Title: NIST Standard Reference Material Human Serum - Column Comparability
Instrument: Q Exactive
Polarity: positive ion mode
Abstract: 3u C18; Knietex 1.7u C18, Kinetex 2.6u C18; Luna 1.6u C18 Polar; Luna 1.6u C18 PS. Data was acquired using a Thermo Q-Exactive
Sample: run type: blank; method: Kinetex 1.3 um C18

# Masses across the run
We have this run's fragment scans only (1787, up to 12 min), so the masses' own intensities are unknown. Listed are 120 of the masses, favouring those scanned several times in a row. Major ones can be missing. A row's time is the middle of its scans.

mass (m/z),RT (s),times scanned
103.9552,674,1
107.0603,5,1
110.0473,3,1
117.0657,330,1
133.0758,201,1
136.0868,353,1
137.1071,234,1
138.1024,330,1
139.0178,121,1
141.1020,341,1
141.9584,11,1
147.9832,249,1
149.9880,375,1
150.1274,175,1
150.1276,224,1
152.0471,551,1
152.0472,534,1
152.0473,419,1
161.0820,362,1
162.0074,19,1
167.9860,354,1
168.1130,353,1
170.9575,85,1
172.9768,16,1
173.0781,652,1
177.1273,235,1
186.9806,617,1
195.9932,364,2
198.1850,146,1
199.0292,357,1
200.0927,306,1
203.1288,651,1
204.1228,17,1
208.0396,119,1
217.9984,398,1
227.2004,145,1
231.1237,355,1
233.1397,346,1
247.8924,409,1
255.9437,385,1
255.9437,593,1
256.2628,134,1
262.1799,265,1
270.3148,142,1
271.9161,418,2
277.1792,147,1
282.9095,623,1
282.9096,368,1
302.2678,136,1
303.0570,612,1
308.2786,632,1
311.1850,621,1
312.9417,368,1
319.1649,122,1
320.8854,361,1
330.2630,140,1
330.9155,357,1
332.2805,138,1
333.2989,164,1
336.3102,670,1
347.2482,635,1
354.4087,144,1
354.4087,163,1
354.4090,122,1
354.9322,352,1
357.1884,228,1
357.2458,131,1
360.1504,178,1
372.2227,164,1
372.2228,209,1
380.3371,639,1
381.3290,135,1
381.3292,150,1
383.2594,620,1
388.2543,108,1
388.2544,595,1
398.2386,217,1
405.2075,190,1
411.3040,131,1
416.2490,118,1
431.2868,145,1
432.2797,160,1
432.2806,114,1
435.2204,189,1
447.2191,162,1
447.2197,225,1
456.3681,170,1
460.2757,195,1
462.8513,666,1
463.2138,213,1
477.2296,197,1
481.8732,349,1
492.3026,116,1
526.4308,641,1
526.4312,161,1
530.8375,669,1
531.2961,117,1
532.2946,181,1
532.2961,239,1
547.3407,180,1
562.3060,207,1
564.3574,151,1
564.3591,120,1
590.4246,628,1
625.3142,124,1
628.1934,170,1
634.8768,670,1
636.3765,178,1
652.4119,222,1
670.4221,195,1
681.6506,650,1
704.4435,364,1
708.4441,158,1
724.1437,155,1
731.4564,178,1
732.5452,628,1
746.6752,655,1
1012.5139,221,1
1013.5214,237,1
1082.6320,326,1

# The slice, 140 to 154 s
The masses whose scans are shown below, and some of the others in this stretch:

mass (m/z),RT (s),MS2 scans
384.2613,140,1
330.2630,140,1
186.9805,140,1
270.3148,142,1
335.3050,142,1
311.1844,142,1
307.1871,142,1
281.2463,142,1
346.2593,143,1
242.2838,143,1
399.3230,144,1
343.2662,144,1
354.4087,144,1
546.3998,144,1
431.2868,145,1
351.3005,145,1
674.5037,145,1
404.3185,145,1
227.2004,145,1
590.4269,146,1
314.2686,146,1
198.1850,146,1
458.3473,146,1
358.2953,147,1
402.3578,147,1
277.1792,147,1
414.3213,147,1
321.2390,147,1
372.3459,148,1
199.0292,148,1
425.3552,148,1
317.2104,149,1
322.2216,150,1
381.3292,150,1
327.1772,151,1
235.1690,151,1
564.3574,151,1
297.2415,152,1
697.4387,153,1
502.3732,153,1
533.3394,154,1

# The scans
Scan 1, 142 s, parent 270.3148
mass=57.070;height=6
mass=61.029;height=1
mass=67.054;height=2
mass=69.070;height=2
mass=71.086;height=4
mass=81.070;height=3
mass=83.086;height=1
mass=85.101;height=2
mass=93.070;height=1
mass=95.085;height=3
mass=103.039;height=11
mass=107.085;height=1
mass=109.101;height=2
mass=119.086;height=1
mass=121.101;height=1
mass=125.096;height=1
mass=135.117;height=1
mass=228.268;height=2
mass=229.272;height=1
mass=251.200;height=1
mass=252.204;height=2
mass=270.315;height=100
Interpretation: Precursor loses C3H6 to 228.268. Tentative composition C18H40N+.

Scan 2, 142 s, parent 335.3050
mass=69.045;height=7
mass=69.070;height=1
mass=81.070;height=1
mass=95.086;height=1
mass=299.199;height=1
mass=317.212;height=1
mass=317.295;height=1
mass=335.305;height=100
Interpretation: C21H39N2O+; most likely C21H38N2O as [M+H]+. No structure assigned.

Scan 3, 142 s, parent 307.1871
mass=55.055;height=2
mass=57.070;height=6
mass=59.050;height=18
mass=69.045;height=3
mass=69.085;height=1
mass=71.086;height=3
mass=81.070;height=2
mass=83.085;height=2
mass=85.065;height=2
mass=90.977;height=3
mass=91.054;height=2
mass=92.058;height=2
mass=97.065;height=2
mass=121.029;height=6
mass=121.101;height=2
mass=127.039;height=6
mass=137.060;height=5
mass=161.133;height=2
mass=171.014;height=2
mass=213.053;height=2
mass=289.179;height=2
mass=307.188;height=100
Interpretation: By mass alone: 127.039 C6H7O3+, 71.086 C5H11+, 69.045 C3H5N2+, 59.050 C3H7O+, 57.070 C4H9+.

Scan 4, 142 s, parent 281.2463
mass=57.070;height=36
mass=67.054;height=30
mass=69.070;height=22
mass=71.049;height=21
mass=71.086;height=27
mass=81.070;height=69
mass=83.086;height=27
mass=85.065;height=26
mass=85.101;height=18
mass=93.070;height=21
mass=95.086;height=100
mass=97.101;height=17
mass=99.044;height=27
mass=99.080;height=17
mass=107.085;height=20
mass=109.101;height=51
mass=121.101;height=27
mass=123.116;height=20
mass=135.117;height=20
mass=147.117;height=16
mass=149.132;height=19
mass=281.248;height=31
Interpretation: Fragments: 109.101 C8H13+, 95.086 C7H11+, 83.086 C6H11+, 81.070 C6H9+, 67.054 C5H7+, 57.070 C4H9+. Composition C18H33O2+; not identified further.

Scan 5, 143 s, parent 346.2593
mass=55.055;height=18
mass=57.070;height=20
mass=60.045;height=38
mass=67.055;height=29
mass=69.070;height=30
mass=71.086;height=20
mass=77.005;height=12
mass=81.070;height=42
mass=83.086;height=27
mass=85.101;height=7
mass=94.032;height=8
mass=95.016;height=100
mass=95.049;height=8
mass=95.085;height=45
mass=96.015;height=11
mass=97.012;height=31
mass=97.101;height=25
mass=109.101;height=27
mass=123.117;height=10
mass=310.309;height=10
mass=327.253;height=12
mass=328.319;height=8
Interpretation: By mass alone: 95.085 C7H11+, 81.070 C6H9+, 69.070 C5H9+, 67.055 C5H7+, 60.045 C2H6NO+.

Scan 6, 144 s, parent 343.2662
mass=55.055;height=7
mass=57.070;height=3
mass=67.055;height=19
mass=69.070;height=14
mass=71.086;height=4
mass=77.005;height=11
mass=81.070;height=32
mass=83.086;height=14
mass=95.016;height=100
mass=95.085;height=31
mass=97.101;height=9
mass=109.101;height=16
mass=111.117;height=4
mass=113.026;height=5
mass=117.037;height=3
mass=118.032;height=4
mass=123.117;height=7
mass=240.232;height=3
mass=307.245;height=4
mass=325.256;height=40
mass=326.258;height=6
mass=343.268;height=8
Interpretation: Tentative composition C20H39O2S+.

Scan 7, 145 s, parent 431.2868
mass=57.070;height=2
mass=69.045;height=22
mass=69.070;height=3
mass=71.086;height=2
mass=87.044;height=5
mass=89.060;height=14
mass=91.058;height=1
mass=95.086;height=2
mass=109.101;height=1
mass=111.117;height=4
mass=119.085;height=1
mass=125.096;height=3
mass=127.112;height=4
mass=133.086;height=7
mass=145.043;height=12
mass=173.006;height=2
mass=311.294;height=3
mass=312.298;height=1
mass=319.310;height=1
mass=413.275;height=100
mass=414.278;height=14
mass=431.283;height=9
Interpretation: By mass alone: 133.086 C6H13O3+, 89.060 C4H9O2+, 87.044 C4H7O2+, 69.045 C3H5N2+. Candidate ion formulas, none certain: C20H39N4O6+, score 0.57. If right, neutral C20H38N4O6, [M+H]+.

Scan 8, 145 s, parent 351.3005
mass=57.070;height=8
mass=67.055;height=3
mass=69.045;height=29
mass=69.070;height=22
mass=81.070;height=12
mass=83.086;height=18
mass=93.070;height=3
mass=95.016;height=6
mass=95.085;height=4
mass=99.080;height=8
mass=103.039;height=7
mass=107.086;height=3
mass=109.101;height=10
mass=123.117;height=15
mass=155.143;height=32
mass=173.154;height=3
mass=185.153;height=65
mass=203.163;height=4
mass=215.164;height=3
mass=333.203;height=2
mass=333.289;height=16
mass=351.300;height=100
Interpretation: Assigned ions: 333.289 C21H37N2O+, 185.153 C11H21O2+, 155.143 C10H19O+, 83.086 C6H11+, 69.070 C5H9+, 69.045 C3H5N2+. C21H39N2O2+; most likely C21H38N2O2 as [M+H]+. No structure assigned.

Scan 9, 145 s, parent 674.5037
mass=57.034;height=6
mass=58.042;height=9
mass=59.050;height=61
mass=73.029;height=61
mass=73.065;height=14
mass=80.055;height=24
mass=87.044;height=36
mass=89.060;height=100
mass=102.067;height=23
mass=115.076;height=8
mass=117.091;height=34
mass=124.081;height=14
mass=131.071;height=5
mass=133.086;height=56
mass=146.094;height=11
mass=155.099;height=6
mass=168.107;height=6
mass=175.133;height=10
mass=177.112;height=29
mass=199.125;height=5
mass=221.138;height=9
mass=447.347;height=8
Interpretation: [M+NH4]+ of C33H68O12, probably PPG (11), CC(O)COC(C)COC(C)COC(C)COC(C)COC(C)COC(C)COC(C)COC(C)COC(C)COC(C)CO. Likely class: Organooxygen compounds. A better scan would help confirm this.
Structure candidates for C33H68O12 [M+NH4]+, most likely first: PPG (11), CC(O)COC(C)COC(C)COC(C)COC(C)COC(C)COC(C)COC(C)COC(C)COC(C)COC(C)CO, p=78% | none of these, p=22%

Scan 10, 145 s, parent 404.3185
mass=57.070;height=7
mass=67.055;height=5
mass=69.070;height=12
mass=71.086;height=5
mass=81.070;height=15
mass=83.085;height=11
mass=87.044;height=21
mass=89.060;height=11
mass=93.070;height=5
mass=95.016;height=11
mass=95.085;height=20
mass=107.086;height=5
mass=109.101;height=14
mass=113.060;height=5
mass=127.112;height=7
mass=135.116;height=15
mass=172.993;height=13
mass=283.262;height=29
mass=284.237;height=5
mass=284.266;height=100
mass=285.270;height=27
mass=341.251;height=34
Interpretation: By mass alone: 135.116 C10H15+, 109.101 C8H13+, 95.085 C7H11+, 87.044 C4H7O2+, 81.070 C6H9+.

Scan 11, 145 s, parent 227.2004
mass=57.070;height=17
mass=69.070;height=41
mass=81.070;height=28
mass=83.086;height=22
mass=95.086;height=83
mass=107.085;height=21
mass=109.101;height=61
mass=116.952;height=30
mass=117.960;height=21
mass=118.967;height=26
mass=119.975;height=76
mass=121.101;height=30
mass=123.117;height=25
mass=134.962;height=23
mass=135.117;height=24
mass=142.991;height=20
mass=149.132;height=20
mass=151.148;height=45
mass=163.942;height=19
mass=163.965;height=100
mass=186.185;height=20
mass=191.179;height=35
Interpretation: Precursor loses 2 H2O to 191.179. Peaks explained: 151.148 C11H19+, 109.101 C8H13+, 95.086 C7H11+, 69.070 C5H9+. C14H27O2+; most likely C14H26O2 as [M+H]+. No structure assigned.

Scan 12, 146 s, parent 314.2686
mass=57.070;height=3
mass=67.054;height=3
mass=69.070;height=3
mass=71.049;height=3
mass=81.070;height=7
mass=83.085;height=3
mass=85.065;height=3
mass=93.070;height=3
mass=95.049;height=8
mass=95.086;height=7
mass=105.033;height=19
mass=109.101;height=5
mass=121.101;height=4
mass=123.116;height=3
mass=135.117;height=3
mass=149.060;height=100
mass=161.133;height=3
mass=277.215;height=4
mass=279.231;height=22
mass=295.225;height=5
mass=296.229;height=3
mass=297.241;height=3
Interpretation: Precursor loses H2O + NH3 to 279.231. Composition C18H36NO3+; not identified further.

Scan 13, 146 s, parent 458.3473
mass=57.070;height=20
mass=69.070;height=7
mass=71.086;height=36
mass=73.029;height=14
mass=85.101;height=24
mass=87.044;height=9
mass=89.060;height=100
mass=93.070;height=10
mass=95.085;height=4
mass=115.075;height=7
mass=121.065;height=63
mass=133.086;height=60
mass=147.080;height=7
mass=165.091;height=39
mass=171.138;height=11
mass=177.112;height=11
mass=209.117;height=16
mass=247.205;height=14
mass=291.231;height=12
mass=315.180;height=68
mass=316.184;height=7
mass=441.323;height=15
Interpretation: Fragment formulas: 315.180 C16H27O6+, 165.091 C10H13O2+, 121.065 C8H9O+, 71.086 C5H11+. C25H48NO6+; most likely C25H44O6 as [M+NH4]+. No structure assigned. Likely class: Benzene and substituted derivatives.
Structure candidates for C25H44O6 [M+NH4]+, most likely first: CCCCCCC(C)(C)c1ccc(OCCOCCOCCOCCOCCO)cc1, p=28% | CCCCCCCCCc1ccc(OCCOCCOCCOCCOCCO)cc1, p=14% | none of these, p=58%

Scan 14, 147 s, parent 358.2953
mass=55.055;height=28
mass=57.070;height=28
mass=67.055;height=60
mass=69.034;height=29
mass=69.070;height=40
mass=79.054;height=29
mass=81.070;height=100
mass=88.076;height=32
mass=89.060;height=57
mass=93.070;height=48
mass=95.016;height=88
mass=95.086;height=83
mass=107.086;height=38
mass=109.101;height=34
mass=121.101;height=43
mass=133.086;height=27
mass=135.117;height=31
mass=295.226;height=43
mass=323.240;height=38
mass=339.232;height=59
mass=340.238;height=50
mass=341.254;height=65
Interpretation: Assigned product ions: 95.086 C7H11+, 93.070 C7H9+, 81.070 C6H9+, 67.055 C5H7+. Tentative composition C20H40NO4+.

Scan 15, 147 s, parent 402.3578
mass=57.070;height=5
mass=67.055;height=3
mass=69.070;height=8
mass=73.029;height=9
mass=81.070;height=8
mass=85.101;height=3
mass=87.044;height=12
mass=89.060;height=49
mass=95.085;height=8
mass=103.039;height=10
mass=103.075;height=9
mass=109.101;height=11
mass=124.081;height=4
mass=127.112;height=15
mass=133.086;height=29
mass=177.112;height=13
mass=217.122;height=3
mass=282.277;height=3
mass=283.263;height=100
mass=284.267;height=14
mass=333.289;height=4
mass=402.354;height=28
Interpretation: Peaks explained: 283.263 C18H35O2+, 127.112 C8H15O+. Tentative composition C23H48NO4+.

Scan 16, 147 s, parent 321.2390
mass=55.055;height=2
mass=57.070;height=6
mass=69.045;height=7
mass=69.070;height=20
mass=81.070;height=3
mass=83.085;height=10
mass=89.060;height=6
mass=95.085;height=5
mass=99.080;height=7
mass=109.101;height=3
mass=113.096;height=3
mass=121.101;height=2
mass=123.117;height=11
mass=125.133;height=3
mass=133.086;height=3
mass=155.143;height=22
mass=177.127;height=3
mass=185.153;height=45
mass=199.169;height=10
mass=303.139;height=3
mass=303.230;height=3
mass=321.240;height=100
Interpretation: Tentative composition C18H34NaO3+. The call may need more than this one scan.

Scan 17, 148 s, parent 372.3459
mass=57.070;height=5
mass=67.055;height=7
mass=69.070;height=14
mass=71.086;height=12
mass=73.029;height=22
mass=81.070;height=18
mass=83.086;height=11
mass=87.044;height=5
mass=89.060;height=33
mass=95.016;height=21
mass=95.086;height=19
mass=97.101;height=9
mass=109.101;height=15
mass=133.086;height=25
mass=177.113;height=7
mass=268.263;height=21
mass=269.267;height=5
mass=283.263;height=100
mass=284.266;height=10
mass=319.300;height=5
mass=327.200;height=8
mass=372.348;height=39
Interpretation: By mass alone: 133.086 C6H13O3+, 95.086 C7H11+, 89.060 C4H9O2+, 81.070 C6H9+, 73.029 C3H5O2+. Commonly read as 133.086 (polyethylene glycol unit), 89.060 (polyethylene glycol unit), though other structures fit.

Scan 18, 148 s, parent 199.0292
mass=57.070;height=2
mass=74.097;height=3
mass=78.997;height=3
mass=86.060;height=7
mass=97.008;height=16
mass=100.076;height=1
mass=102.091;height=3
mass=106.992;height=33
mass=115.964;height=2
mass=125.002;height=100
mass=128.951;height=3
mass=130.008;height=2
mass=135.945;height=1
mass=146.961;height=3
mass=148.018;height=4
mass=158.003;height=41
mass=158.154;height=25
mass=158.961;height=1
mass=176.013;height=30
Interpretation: Unassigned.

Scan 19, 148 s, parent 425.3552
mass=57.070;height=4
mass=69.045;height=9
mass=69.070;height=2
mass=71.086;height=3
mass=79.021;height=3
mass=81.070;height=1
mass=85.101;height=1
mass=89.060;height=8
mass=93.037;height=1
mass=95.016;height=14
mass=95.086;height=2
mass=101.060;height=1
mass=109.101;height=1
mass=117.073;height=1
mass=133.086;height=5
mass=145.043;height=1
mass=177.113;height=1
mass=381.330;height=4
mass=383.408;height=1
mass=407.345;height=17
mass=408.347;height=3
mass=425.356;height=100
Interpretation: Precursor loses H2O to 407.345. By mass alone: 133.086 C6H13O3+, 89.060 C4H9O2+, 71.086 C5H11+, 69.045 C3H5N2+, 57.070 C4H9+. Commonly read as 133.086 (polyethylene glycol unit), 89.060 (polyethylene glycol unit), though other structures fit.

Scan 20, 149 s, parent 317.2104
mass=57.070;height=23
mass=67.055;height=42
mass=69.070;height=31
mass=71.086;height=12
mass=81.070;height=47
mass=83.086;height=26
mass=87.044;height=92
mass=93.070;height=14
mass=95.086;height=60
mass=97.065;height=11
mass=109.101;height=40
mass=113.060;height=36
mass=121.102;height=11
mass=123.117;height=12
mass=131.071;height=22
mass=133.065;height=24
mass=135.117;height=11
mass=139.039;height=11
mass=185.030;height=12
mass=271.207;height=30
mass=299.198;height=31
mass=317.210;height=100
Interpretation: Fragments: 95.086 C7H11+, 87.044 C4H7O2+. Composition C20H29O3+; not identified further.

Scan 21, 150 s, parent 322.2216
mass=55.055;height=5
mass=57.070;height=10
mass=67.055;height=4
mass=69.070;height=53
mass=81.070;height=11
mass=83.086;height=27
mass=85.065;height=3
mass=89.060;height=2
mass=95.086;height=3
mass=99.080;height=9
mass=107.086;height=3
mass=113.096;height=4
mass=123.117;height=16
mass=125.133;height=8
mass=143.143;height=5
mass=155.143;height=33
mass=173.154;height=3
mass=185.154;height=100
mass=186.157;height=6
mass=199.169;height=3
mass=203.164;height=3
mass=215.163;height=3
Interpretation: C15H32NO6+; most likely C15H28O6 as [M+NH4]+. No structure assigned.
Structure candidates for C15H28O6 [M+NH4]+, most likely first: 9-(acetyloxymethoxy)nonoxymethyl acetate, CC(=O)OCOCCCCCCCCCOCOC(C)=O, p=13% | none of these, p=87%

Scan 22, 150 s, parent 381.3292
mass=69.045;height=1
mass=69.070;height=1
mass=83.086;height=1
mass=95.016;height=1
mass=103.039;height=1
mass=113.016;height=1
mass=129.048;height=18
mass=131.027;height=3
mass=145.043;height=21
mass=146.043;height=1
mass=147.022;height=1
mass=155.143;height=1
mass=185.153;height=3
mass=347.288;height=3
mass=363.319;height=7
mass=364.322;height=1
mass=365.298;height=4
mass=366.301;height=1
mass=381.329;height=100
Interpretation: Precursor loses H2O to 363.319. By mass alone: 155.143 C10H19O+, 69.070 C5H9+.

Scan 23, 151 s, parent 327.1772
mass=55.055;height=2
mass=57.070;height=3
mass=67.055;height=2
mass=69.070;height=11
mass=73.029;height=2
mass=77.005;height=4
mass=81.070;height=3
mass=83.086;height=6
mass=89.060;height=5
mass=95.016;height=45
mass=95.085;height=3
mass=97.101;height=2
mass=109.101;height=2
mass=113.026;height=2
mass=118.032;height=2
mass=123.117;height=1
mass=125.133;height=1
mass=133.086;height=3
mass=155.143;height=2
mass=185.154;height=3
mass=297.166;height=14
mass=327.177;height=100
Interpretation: Precursor loses CH2O to 297.166. Composition C15H28NaO6+; not identified further. Another ion of the same compound would help confirm this.

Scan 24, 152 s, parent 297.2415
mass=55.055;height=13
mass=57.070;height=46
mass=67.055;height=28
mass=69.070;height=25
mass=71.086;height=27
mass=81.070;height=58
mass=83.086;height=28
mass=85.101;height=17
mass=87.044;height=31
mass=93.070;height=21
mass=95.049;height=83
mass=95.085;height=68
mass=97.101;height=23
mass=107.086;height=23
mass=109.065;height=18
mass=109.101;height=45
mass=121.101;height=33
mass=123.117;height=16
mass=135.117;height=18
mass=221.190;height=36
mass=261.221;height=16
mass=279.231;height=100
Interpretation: Composition C18H33O3+; not identified further.

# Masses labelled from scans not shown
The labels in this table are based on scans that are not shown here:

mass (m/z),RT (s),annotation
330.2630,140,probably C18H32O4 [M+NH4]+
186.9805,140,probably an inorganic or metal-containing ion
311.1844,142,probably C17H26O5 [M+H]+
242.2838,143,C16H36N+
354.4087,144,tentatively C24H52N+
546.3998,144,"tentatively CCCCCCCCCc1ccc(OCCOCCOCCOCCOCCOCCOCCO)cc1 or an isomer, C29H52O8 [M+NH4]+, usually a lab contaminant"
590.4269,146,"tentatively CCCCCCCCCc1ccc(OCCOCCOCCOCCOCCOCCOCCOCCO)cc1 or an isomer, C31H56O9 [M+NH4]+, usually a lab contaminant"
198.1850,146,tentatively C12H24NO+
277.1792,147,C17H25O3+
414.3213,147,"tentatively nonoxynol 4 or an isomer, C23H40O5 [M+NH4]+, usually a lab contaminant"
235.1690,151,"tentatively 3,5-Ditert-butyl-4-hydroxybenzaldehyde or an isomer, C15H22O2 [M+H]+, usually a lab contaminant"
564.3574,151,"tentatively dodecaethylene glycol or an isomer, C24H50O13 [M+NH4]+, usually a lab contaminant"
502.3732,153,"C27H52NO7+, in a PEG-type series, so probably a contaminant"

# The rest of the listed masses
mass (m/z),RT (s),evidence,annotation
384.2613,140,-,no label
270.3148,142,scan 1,tentatively C18H40N+
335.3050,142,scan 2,probably C21H38N2O [M+H]+
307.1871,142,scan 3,no label
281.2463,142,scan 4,C18H33O2+
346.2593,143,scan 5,no label
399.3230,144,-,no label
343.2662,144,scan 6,tentatively C20H39O2S+
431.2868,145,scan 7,no label
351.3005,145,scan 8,probably C21H38N2O2 [M+H]+
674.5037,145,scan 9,"likely PPG (11), C33H68O12 [M+NH4]+, usually a lab contaminant"
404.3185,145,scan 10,no label
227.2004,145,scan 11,probably C14H26O2 [M+H]+
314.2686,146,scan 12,probably C18H36NO3+
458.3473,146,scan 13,"probably C25H44O6 [M+NH4]+, in a PEG-type series, so probably a contaminant"
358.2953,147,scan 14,tentatively C20H40NO4+
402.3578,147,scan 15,tentatively C23H48NO4+
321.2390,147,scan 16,tentatively C18H34NaO3+
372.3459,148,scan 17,no label
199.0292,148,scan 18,no label
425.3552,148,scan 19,no label
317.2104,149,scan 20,C20H29O3+
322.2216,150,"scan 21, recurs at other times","probably C15H28O6 [M+NH4]+ (perhaps background, or a peak's tail)"
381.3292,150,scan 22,no label
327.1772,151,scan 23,probably C15H28NaO6+
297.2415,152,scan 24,C18H33O3+
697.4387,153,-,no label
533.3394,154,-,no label